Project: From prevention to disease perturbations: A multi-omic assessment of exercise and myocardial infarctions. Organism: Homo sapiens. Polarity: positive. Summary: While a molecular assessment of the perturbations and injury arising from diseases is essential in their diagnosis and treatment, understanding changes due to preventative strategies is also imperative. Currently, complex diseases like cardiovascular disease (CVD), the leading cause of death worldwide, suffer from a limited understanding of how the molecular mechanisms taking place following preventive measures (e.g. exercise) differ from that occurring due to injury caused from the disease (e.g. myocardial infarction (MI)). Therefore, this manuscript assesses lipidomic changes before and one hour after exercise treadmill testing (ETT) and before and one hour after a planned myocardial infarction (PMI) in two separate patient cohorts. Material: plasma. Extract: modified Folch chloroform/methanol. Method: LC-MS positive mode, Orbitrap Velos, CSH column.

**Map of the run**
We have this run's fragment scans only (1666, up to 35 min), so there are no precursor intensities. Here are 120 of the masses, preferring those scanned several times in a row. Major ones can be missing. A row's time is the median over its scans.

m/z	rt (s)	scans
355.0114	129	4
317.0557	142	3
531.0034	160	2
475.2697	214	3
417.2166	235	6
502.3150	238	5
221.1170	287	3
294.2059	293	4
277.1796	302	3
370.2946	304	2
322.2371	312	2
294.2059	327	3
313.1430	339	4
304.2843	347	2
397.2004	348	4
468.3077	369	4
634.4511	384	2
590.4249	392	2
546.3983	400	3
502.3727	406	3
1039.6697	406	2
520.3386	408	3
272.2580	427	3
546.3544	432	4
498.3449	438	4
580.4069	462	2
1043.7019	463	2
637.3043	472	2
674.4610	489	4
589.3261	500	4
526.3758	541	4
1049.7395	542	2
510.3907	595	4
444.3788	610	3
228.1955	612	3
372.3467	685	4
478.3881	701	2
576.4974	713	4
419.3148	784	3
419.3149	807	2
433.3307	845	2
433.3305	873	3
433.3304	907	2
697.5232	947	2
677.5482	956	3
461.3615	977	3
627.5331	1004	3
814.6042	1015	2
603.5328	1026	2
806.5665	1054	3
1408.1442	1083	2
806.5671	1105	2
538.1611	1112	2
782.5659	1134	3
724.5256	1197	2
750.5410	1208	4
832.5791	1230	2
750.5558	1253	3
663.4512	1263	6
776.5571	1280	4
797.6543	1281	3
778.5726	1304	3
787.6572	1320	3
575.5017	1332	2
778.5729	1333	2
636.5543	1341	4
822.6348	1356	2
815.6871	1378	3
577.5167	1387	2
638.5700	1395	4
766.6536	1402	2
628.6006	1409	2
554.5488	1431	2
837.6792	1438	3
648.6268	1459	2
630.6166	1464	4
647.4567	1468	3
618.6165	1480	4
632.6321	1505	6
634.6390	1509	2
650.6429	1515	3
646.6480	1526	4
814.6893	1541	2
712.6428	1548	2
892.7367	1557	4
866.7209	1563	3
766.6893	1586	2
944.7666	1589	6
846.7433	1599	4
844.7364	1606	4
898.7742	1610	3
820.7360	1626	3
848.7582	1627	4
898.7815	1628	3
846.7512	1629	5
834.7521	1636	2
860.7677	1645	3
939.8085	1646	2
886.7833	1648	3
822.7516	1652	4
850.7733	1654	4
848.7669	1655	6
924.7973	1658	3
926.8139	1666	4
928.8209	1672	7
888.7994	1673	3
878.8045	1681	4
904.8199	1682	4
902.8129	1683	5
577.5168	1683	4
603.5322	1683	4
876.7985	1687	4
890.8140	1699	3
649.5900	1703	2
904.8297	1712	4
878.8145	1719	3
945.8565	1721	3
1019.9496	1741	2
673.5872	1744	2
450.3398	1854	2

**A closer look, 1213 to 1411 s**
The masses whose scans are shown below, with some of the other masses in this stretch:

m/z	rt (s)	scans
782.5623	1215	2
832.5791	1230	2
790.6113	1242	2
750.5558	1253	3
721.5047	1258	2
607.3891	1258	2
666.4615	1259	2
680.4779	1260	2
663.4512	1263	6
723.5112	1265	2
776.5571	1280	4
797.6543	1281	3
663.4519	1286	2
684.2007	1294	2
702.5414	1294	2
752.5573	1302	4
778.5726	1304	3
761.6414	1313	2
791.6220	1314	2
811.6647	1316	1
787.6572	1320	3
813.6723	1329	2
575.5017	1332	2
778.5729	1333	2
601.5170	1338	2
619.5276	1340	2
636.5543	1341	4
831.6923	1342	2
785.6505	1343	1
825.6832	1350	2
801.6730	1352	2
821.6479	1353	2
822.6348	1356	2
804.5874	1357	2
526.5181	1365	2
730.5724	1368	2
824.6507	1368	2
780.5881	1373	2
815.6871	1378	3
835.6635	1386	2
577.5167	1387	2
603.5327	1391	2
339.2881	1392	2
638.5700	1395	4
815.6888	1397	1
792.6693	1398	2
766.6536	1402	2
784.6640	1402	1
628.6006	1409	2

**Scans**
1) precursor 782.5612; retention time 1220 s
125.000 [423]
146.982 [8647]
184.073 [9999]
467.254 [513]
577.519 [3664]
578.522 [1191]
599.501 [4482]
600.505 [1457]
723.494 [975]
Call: The ion is C42H82NNaO8P+. (p = 0.97).
Annotated peaks: 723.494 C39H73NaO8P+ loss of C3H9N; 577.519 C37H69O4+; 467.254 C23H41NaO6P+; 146.982 C2H5NaO4P+

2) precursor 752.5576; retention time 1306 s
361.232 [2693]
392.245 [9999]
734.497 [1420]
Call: Ion formula probably C43H79NO7P+. This scan alone may not settle the call.

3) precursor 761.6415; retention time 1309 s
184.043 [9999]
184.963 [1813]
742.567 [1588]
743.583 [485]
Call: A weak lead: SM 38:1;O2, C43H87N2O6P, [M+H]+. What was isolated is the M+2 isotope of that ion. (p = 0.55)

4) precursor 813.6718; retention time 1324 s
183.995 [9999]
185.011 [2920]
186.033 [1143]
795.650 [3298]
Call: Ion formula probably C47H92N2O6P+. What was isolated is the M+2 isotope of that ion. (p = 0.52)

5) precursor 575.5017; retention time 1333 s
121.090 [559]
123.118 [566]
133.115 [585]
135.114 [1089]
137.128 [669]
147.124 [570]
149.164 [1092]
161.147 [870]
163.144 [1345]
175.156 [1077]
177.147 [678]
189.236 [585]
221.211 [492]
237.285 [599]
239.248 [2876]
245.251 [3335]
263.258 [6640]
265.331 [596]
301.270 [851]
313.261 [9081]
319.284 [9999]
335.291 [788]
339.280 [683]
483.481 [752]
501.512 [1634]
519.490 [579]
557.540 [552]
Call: The ion is C37H67O4+. This scan alone may not settle the call. Some main peaks are unassigned, so the spectrum may be mixed.

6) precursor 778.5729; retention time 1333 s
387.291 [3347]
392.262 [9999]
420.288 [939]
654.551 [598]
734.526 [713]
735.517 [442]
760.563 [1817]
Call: The ion is C45H81NO7P+. (p = 0.96). Class: Glycerophospholipids. This scan alone may not settle the call.
Annotated peaks: 760.563 C45H79NO6P+ loss of H2O; 387.291 C28H37N+•

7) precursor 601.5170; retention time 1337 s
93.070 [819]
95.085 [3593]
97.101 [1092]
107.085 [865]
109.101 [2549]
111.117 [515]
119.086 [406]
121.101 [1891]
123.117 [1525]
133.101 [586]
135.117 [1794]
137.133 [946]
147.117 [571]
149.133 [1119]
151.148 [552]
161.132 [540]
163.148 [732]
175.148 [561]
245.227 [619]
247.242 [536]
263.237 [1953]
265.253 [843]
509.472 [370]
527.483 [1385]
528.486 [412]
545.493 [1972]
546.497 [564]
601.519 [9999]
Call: Ion formula probably C39H69O4+. (p = 0.85).
Annotated peaks: 601.519 C39H69O4+ precursor; 545.493 C36H65O3+ loss of C3H4O; 527.483 C36H63O2+ loss of C3H6O2; 509.472 C36H61O+ loss of C3H8O3; 265.253 C18H33O+; 263.237 C18H31O+; 247.242 C18H31+; 245.227 C18H29+; 175.148 C13H19+; 163.148 C12H19+; 161.132 C12H17+; 151.148 C11H19+; 149.133 C11H17+; 147.117 C11H15+; 137.133 C10H17+; 135.117 C10H15+; 133.101 C10H13+; 123.117 C9H15+; 121.101 C9H13+; 119.086 C9H11+; 111.117 C8H15+; 109.101 C8H13+; 107.085 C8H11+; 97.101 C7H13+; 95.085 C7H11+; 93.070 C7H9+

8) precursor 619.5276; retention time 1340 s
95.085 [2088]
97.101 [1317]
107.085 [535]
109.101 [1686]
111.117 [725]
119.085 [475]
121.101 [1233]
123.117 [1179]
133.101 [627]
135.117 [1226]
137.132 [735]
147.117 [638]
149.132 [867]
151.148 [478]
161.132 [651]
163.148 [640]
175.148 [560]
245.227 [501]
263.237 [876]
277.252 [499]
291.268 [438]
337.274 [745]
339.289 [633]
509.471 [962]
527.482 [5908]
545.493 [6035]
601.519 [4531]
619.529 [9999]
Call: C39H71O5+; most likely C39H70O5 as [M+H]+. No structure assigned. (p = 0.85).
Annotated peaks: 619.529 C39H71O5+ precursor; 601.519 C39H69O4+ loss of H2O; 545.493 C36H65O3+ loss of C3H6O2; 527.482 C36H63O2+ loss of C3H8O3; 509.471 C36H61O+; 339.289 C21H39O3+; 337.274 C21H37O3+; 291.268 C20H35O+; 277.252 C19H33O+; 263.237 C18H31O+; 245.227 C18H29+; 175.148 C13H19+; 163.148 C12H19+; 161.132 C12H17+; 151.148 C11H19+; 149.132 C11H17+; 147.117 C11H15+; 137.132 C10H17+; 135.117 C10H15+; 133.101 C10H13+; 123.117 C9H15+; 121.101 C9H13+; 119.085 C9H11+; 111.117 C8H15+; 109.101 C8H13+; 107.085 C8H11+; 97.101 C7H13+; 95.085 C7H11+

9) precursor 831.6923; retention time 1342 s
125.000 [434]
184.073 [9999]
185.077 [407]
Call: C47H96N2O7P+; most likely C47H95N2O7P as [M+H]+. No structure assigned. (p = 0.85).
Annotated peaks: 184.073 C5H15NO4P+; 125.000 C2H6O4P+

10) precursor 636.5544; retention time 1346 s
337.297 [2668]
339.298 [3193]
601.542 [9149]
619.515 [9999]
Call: Ion formula probably C39H74NO5+. This scan alone may not settle the call.

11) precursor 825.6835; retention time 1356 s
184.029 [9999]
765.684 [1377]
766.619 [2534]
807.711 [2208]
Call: Probably SM 43:3;O2, C48H93N2O6P, as [M+H]+. This scan alone may not settle the call. (p = 0.84).
Annotated peaks: 184.029 C8H9O3P+•

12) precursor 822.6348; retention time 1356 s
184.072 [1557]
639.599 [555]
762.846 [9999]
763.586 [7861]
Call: Ion formula probably C48H89NO7P+. This scan alone may not settle the call. Some main peaks are unassigned, so the spectrum may be mixed.

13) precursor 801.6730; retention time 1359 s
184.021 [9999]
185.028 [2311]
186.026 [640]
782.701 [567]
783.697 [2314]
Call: Ion formula probably C46H92N2O6P+. What was isolated is the M+2 isotope of that ion.

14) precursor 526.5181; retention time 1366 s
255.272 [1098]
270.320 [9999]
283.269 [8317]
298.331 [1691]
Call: The ion is C33H68NO3+. This scan alone may not settle the call.

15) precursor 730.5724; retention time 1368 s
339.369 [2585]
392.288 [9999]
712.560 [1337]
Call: The ion is C41H81NO7P+. Some main peaks are unassigned, so the spectrum may be mixed.

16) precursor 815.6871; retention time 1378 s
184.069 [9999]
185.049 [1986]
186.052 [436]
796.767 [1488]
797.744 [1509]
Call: Ion formula probably C47H94N2O6P+. What was isolated is the M+2 isotope of that ion.

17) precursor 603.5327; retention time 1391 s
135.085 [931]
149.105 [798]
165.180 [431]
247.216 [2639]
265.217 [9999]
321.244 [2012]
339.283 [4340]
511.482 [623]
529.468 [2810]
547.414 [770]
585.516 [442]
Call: Ion formula probably C39H71O4+.

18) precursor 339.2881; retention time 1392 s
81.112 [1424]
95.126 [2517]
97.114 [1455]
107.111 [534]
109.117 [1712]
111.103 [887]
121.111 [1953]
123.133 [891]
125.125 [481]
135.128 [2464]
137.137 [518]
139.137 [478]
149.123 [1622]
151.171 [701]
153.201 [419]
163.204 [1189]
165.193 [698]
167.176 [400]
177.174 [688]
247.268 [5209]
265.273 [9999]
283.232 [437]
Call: The ion is C21H39O3+. This scan alone may not settle the call. Some main peaks are unassigned, so the spectrum may be mixed.

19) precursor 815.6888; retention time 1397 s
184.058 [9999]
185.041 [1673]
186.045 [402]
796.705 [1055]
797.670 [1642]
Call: Ion formula probably C47H94N2O6P+. What was isolated is the M+2 isotope of that ion.

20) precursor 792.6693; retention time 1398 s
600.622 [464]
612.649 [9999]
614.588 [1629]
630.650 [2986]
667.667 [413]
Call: Ion formula probably C48H90NO7+.

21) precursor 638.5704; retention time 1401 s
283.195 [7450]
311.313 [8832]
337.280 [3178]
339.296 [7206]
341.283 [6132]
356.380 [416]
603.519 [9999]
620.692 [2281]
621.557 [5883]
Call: Ion formula probably C39H76NO5+. Some main peaks are unassigned, so the spectrum may be mixed.

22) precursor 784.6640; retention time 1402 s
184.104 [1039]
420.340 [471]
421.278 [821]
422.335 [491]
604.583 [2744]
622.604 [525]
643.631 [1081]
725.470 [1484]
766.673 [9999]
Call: Ion formula probably C46H90NO8+. Some main peaks are unassigned, so the spectrum may be mixed.

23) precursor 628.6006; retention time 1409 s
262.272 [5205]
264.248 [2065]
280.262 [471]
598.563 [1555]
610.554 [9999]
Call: The ion is C42H78NO2+. This scan alone may not settle the call. Some main peaks are unassigned, so the spectrum may be mixed.

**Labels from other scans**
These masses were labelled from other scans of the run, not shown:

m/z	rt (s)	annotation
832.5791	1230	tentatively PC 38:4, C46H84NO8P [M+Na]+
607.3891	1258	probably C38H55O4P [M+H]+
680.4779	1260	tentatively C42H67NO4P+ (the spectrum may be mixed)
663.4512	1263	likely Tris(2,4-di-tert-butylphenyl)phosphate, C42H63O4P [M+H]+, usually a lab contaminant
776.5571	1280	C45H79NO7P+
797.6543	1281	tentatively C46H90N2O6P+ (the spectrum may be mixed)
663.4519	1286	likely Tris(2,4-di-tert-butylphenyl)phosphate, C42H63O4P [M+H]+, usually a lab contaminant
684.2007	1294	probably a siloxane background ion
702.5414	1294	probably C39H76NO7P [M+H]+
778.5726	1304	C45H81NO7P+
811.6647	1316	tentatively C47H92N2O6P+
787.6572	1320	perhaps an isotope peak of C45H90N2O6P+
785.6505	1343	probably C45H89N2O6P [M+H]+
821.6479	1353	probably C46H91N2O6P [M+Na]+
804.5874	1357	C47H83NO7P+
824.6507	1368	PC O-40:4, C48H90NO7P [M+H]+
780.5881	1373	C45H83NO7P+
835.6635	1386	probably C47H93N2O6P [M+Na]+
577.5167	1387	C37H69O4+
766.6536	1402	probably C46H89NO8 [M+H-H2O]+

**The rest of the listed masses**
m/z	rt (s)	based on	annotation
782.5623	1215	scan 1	C42H82NNaO8P+
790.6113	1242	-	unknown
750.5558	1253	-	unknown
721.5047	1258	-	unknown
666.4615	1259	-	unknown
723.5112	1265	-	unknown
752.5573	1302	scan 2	tentatively C43H79NO7P+
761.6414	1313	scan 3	perhaps an isotope peak of C43H88N2O6P+
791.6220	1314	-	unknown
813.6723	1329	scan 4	perhaps an isotope peak of C47H92N2O6P+
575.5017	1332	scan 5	probably C37H67O4+ (the spectrum may be mixed)
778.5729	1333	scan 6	probably C45H81NO7P+
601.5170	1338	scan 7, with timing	probably [M+H-H2O]+ of the molecule that gives 619.5276 (C39H70O5)
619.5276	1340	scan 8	probably C39H70O5 [M+H]+
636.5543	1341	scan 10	tentatively C39H74NO5+
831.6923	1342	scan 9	probably C47H95N2O7P [M+H]+
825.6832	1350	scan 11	likely SM 43:3;O2, C48H93N2O6P [M+H]+
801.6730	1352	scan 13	perhaps an isotope peak of C46H92N2O6P+
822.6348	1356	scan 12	tentatively C48H89NO7P+ (the spectrum may be mixed)
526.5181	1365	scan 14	probably C33H68NO3+
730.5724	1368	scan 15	probably C41H81NO7P+ (the spectrum may be mixed)
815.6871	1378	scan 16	perhaps an isotope peak of C47H94N2O6P+
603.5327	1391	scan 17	tentatively C39H71O4+
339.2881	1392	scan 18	probably C21H39O3+ (the spectrum may be mixed)
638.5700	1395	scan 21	tentatively C39H76NO5+ (the spectrum may be mixed)
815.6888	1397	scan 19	perhaps an isotope peak of C47H94N2O6P+
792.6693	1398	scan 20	tentatively C48H90NO7+
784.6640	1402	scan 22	tentatively C46H90NO8+ (the spectrum may be mixed)
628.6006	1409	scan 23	probably C42H78NO2+ (the spectrum may be mixed)

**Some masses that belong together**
- At 1340 s, 2 masses probably come from one molecule, C39H70O5: 619.5276 [M+H]+ and 601.5170 [M+H-H2O]+.